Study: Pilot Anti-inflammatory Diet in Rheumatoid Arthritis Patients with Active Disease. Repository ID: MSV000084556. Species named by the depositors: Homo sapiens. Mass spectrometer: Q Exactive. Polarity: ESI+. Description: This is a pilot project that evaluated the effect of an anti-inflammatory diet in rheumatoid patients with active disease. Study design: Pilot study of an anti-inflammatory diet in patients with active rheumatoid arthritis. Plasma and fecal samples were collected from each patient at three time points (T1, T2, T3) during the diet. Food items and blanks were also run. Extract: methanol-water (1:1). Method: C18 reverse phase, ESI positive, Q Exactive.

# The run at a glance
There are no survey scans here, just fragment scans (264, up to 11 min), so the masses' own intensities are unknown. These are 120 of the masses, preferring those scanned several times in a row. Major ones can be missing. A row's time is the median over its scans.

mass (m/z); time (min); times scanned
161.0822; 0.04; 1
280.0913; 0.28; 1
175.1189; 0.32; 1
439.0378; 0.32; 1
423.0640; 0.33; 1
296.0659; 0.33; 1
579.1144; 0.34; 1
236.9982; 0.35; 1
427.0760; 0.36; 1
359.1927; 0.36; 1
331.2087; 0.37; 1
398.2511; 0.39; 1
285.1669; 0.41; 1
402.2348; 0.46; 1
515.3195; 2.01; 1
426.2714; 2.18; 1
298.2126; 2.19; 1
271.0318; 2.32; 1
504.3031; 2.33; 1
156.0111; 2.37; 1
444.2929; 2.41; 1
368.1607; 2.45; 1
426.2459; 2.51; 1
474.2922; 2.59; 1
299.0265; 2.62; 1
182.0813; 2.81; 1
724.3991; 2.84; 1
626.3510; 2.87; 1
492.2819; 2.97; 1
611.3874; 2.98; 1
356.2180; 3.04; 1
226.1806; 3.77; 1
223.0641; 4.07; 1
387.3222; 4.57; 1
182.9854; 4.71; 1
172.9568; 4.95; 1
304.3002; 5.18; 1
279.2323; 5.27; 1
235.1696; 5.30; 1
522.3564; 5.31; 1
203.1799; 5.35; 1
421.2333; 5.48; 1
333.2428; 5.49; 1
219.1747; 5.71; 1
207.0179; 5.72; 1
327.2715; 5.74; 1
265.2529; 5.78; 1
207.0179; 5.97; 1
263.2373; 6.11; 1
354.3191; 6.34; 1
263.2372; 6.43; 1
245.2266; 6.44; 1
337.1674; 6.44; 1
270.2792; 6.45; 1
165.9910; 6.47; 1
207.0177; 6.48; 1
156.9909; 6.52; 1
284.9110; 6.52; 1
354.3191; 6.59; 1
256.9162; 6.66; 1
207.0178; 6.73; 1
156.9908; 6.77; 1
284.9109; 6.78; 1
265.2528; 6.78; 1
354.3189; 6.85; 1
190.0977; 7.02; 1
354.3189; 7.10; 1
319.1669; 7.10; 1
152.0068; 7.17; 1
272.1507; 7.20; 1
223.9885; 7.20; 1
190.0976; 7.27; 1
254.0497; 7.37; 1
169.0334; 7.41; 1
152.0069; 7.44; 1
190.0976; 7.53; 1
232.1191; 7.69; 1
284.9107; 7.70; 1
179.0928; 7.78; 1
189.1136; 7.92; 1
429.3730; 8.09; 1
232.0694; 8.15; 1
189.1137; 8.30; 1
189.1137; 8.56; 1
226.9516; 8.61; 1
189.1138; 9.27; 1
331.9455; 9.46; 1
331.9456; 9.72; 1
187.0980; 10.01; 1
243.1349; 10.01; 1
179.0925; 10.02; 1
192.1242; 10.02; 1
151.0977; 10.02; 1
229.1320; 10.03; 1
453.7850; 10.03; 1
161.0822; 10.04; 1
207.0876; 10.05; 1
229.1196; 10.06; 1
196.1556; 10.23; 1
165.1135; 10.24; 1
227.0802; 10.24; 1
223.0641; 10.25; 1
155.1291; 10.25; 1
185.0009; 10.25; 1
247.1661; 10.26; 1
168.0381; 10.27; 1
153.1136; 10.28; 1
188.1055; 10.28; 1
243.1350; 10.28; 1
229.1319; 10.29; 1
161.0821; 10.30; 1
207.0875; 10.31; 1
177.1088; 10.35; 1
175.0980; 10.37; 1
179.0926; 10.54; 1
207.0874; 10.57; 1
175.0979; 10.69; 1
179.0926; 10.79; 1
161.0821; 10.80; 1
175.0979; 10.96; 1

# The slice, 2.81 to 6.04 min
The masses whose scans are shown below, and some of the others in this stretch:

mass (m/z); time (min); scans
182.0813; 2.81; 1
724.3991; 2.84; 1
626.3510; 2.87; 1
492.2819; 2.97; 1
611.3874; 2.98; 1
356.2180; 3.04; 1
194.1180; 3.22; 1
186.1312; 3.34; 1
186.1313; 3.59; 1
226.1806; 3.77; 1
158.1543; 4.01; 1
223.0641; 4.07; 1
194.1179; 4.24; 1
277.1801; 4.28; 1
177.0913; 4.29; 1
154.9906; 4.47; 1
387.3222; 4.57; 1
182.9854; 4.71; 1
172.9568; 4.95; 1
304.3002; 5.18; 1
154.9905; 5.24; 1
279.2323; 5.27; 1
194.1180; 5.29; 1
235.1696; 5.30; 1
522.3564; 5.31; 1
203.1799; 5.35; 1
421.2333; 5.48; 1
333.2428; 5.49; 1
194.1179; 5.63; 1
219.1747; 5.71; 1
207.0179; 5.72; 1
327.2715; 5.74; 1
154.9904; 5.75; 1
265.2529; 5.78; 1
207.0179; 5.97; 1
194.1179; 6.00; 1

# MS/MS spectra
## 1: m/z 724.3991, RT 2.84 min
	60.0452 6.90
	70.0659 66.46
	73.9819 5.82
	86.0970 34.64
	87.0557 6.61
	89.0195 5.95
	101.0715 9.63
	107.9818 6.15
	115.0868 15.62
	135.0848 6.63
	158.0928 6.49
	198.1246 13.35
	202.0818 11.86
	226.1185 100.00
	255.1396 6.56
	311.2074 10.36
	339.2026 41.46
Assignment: Low-mass fragments fit 158.0928 C6H12N3O2+, 115.0868 C5H11N2O+, 101.0715 C4H9N2O+, 87.0557 C3H7N2O+, 86.0970 C5H12N+. No formula scored well. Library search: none.

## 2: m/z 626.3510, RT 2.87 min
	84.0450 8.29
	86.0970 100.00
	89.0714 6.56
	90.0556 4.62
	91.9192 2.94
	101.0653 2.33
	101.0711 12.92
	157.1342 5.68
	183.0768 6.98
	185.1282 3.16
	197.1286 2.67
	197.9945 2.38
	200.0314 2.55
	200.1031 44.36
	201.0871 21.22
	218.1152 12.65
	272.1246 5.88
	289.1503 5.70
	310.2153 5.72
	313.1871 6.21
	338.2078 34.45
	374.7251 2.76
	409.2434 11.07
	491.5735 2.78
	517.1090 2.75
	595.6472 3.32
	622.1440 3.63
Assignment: Ion formula probably C28H48N7O9+. Confidence 0.52.
Fragment ions:
- m/z 84.0450 C4H6NO+
- m/z 86.0970 C5H12N+
- m/z 89.0714 C3H9N2O+
- m/z 90.0556 C3H8NO2+
- m/z 101.0711 C4H9N2O+
- m/z 157.1342 C8H17N2O+
- m/z 183.0768 C8H11N2O3+
- m/z 200.1031 C8H14N3O3+
- m/z 201.0871 C8H13N2O4+
- m/z 218.1152 C9H12N7+
- m/z 272.1246 C11H18N3O5+
- m/z 338.2078 C17H28N3O4+
- m/z 409.2434 C19H37O9+

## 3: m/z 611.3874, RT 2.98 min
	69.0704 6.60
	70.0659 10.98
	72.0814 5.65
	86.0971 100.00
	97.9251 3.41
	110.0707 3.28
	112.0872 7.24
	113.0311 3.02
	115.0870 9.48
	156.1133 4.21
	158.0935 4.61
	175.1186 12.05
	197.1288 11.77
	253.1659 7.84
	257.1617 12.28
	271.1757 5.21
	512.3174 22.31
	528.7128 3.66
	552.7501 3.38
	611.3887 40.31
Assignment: Low-mass fragments fit 115.0870 C5H11N2O+, 112.0872 C5H10N3+, 86.0971 C5H12N+, 72.0814 C4H10N+, 70.0659 C4H8N+, 69.0704 C5H9+. No formula scored well. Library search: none.

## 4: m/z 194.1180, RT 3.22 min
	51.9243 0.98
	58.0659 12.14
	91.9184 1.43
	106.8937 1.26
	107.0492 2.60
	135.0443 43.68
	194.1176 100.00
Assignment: Tentatively (4-carboxyphenyl)methyl-trimethylazanium, C[N+](C)(C)Cc1ccc(C(=O)O)cc1 (C11H16NO2, [M]+). Confidence 0.58.
Ranked candidates for C11H16NO2 [M]+:
- (4-carboxyphenyl)methyl-trimethylazanium, C[N+](C)(C)Cc1ccc(C(=O)O)cc1: 58%
- (3-carboxyphenyl)methyl-trimethylazanium, C[N+](C)(C)Cc1cccc(C(=O)O)c1: 6%
- not listed: 36%
Fragment ions:
- m/z 58.0659 C3H8N+ (loss of C8H8O2)
- m/z 107.0492 C7H7O+ (loss of C4H9NO)
- m/z 135.0443 C8H7O2+ (loss of C3H9N)
- m/z 194.1176 precursor

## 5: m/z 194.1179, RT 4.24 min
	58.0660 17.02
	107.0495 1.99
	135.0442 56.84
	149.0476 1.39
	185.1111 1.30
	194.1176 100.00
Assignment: Tentatively (4-carboxyphenyl)methyl-trimethylazanium, C[N+](C)(C)Cc1ccc(C(=O)O)cc1 (C11H16NO2, [M]+). Confidence 0.58.
Ranked candidates for C11H16NO2 [M]+:
- (4-carboxyphenyl)methyl-trimethylazanium, C[N+](C)(C)Cc1ccc(C(=O)O)cc1: 58%
- (3-carboxyphenyl)methyl-trimethylazanium, C[N+](C)(C)Cc1cccc(C(=O)O)c1: 6%
- not listed: 36%
Fragment ions:
- m/z 58.0660 C3H8N+ (loss of C8H8O2)
- m/z 135.0442 C8H7O2+ (loss of C3H9N)
- m/z 194.1176 precursor

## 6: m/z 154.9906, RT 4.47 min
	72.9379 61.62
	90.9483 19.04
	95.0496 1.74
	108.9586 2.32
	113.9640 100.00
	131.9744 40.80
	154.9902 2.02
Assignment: Likely inorganic or metal-containing ion. Confidence 0.80.

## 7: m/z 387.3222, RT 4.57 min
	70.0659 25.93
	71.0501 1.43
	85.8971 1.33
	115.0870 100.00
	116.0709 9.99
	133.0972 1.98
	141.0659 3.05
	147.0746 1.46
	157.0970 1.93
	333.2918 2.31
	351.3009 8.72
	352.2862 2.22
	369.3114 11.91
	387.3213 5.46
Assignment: [M+H]+ of C21H42N2O4; a weak lead is 3-hydroxyhexadecanoyl ornithine, CCCCCCCCCCCCCC(O)CC(=O)NC(CCCN)C(=O)O or something close to it. Confidence 0.56.
Fragment ions:
- m/z 70.0659 C4H8N+
- m/z 115.0870 C5H11N2O+
- m/z 116.0709 C5H10NO2+
- m/z 351.3009 C21H39N2O2+ (loss of 2 H2O)
- m/z 369.3114 C21H41N2O3+ (loss of H2O)
- m/z 387.3213 precursor

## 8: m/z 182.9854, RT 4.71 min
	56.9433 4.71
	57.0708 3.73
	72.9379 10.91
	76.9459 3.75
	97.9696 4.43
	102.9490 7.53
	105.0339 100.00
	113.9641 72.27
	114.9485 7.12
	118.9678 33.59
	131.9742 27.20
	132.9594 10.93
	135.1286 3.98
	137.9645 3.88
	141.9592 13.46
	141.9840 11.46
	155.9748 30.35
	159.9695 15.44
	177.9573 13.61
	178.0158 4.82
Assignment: Likely inorganic or metal-containing ion. Confidence 0.80.

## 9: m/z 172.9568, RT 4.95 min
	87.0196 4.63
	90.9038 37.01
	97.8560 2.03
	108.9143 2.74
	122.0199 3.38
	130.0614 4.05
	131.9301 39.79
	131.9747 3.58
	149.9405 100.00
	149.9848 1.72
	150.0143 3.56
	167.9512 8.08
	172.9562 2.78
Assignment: Likely inorganic or metal-containing ion. Confidence 0.80.

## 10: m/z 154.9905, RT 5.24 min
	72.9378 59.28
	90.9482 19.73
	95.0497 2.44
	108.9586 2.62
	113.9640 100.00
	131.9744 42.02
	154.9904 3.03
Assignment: Likely inorganic or metal-containing ion. Confidence 0.80.

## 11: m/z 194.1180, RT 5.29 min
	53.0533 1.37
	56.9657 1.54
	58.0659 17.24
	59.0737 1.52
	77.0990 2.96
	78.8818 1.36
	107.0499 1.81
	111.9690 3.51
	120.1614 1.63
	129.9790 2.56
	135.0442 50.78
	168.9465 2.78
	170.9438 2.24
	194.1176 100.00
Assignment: Tentatively (4-carboxyphenyl)methyl-trimethylazanium, C[N+](C)(C)Cc1ccc(C(=O)O)cc1 (C11H16NO2, [M]+). Confidence 0.57.
Ranked candidates for C11H16NO2 [M]+:
- (4-carboxyphenyl)methyl-trimethylazanium, C[N+](C)(C)Cc1ccc(C(=O)O)cc1: 57%
- (3-carboxyphenyl)methyl-trimethylazanium, C[N+](C)(C)Cc1cccc(C(=O)O)c1: 6%
- not listed: 37%
Fragment ions:
- m/z 58.0659 C3H8N+ (loss of C8H8O2)
- m/z 135.0442 C8H7O2+ (loss of C3H9N)
- m/z 194.1176 precursor

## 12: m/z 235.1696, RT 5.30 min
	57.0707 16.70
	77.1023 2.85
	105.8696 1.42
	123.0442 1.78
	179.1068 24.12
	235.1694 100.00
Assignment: [M+H]+ of C15H22O2, probably 3,5-Ditert-butyl-4-hydroxybenzaldehyde, CC(C)(C)c1cc(C=O)cc(C(C)(C)C)c1O. Confidence 0.88.
Ranked candidates for C15H22O2 [M+H]+:
- 3,5-Ditert-butyl-4-hydroxybenzaldehyde, CC(C)(C)c1cc(C=O)cc(C(C)(C)C)c1O: 88%
- 3,5-Di-tert-butylsalicylaldehyde, CC(C)(C)c1cc(C=O)c(O)c(C(C)(C)C)c1: 6%
- not listed: 6%
Fragment ions:
- m/z 57.0707 C4H9+ (loss of C11H14O2)
- m/z 123.0442 C7H7O2+ (loss of C8H16)
- m/z 179.1068 C11H15O2+ (loss of C4H8)
- m/z 235.1694 precursor

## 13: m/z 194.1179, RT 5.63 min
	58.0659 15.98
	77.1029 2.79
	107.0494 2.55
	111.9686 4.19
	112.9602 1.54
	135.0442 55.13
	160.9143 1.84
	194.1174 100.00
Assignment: Tentatively (4-carboxyphenyl)methyl-trimethylazanium, C[N+](C)(C)Cc1ccc(C(=O)O)cc1 (C11H16NO2, [M]+). Confidence 0.58.
Ranked candidates for C11H16NO2 [M]+:
- (4-carboxyphenyl)methyl-trimethylazanium, C[N+](C)(C)Cc1ccc(C(=O)O)cc1: 58%
- (3-carboxyphenyl)methyl-trimethylazanium, C[N+](C)(C)Cc1cccc(C(=O)O)c1: 6%
- not listed: 36%
Fragment ions:
- m/z 58.0659 C3H8N+ (loss of C8H8O2)
- m/z 107.0494 C7H7O+ (loss of C4H9NO)
- m/z 135.0442 C8H7O2+ (loss of C3H9N)
- m/z 194.1174 precursor

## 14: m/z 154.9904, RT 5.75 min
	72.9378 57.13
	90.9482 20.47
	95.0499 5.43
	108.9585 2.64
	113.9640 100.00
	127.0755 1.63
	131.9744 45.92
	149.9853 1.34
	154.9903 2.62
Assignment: Likely inorganic or metal-containing ion. Confidence 0.80.

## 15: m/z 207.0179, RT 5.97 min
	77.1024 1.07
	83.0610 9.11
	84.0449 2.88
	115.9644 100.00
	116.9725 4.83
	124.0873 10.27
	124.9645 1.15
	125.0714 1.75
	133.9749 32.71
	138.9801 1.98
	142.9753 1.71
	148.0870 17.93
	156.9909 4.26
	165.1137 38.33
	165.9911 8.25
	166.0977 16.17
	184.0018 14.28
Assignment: Low-mass fragments fit 83.0610 C4H7N2+. No formula scored well. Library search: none.

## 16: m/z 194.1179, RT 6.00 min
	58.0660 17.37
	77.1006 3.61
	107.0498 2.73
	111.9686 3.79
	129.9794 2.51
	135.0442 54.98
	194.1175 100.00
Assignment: Tentatively (4-carboxyphenyl)methyl-trimethylazanium, C[N+](C)(C)Cc1ccc(C(=O)O)cc1 (C11H16NO2, [M]+). Confidence 0.58.
Ranked candidates for C11H16NO2 [M]+:
- (4-carboxyphenyl)methyl-trimethylazanium, C[N+](C)(C)Cc1ccc(C(=O)O)cc1: 58%
- (3-carboxyphenyl)methyl-trimethylazanium, C[N+](C)(C)Cc1cccc(C(=O)O)c1: 6%
- not listed: 36%
Fragment ions:
- m/z 58.0660 C3H8N+ (loss of C8H8O2)
- m/z 107.0498 C7H7O+ (loss of C4H9NO)
- m/z 135.0442 C8H7O2+ (loss of C3H9N)
- m/z 194.1175 precursor

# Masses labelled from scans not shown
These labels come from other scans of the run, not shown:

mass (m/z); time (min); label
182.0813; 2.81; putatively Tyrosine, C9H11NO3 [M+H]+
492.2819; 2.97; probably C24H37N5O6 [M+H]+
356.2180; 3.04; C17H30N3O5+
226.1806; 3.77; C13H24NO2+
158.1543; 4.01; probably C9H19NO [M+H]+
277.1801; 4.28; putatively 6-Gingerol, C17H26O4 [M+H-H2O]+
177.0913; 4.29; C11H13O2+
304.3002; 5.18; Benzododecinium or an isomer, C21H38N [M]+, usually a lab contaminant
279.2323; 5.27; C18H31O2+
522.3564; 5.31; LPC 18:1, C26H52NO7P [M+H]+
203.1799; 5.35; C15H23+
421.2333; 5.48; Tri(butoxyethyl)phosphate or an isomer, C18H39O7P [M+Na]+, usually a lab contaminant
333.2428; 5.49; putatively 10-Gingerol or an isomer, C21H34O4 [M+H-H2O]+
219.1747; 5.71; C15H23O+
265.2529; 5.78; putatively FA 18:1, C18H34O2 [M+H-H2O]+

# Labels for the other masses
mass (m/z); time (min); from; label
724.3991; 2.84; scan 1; unassigned
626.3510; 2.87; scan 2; tentatively C28H48N7O9+
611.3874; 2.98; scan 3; unassigned
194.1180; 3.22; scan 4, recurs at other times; tentatively (4-carboxyphenyl)methyl-trimethylazanium, C11H16NO2 [M]+, usually a lab contaminant (perhaps background, or a peak's tail)
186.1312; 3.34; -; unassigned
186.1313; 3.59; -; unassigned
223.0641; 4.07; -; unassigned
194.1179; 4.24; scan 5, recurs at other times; tentatively (4-carboxyphenyl)methyl-trimethylazanium, C11H16NO2 [M]+, usually a lab contaminant (perhaps background, or a peak's tail)
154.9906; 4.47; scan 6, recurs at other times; probably an inorganic or metal-containing ion (perhaps background, or a peak's tail)
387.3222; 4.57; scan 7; tentatively 3-hydroxyhexadecanoyl ornithine or an isomer, C21H42N2O4 [M+H]+
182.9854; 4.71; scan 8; probably an inorganic or metal-containing ion
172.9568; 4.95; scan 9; probably an inorganic or metal-containing ion
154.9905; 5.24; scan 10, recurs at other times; probably an inorganic or metal-containing ion (perhaps background, or a peak's tail)
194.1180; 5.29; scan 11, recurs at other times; tentatively (4-carboxyphenyl)methyl-trimethylazanium, C11H16NO2 [M]+, usually a lab contaminant (perhaps background, or a peak's tail)
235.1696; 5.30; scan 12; likely 3,5-Ditert-butyl-4-hydroxybenzaldehyde, C15H22O2 [M+H]+, usually a lab contaminant
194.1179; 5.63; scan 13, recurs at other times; tentatively (4-carboxyphenyl)methyl-trimethylazanium, C11H16NO2 [M]+, usually a lab contaminant (perhaps background, or a peak's tail)
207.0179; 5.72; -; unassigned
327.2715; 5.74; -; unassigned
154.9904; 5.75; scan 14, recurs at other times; probably an inorganic or metal-containing ion (perhaps background, or a peak's tail)
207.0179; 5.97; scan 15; unassigned
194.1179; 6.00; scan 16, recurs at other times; tentatively (4-carboxyphenyl)methyl-trimethylazanium, C11H16NO2 [M]+, usually a lab contaminant (perhaps background, or a peak's tail)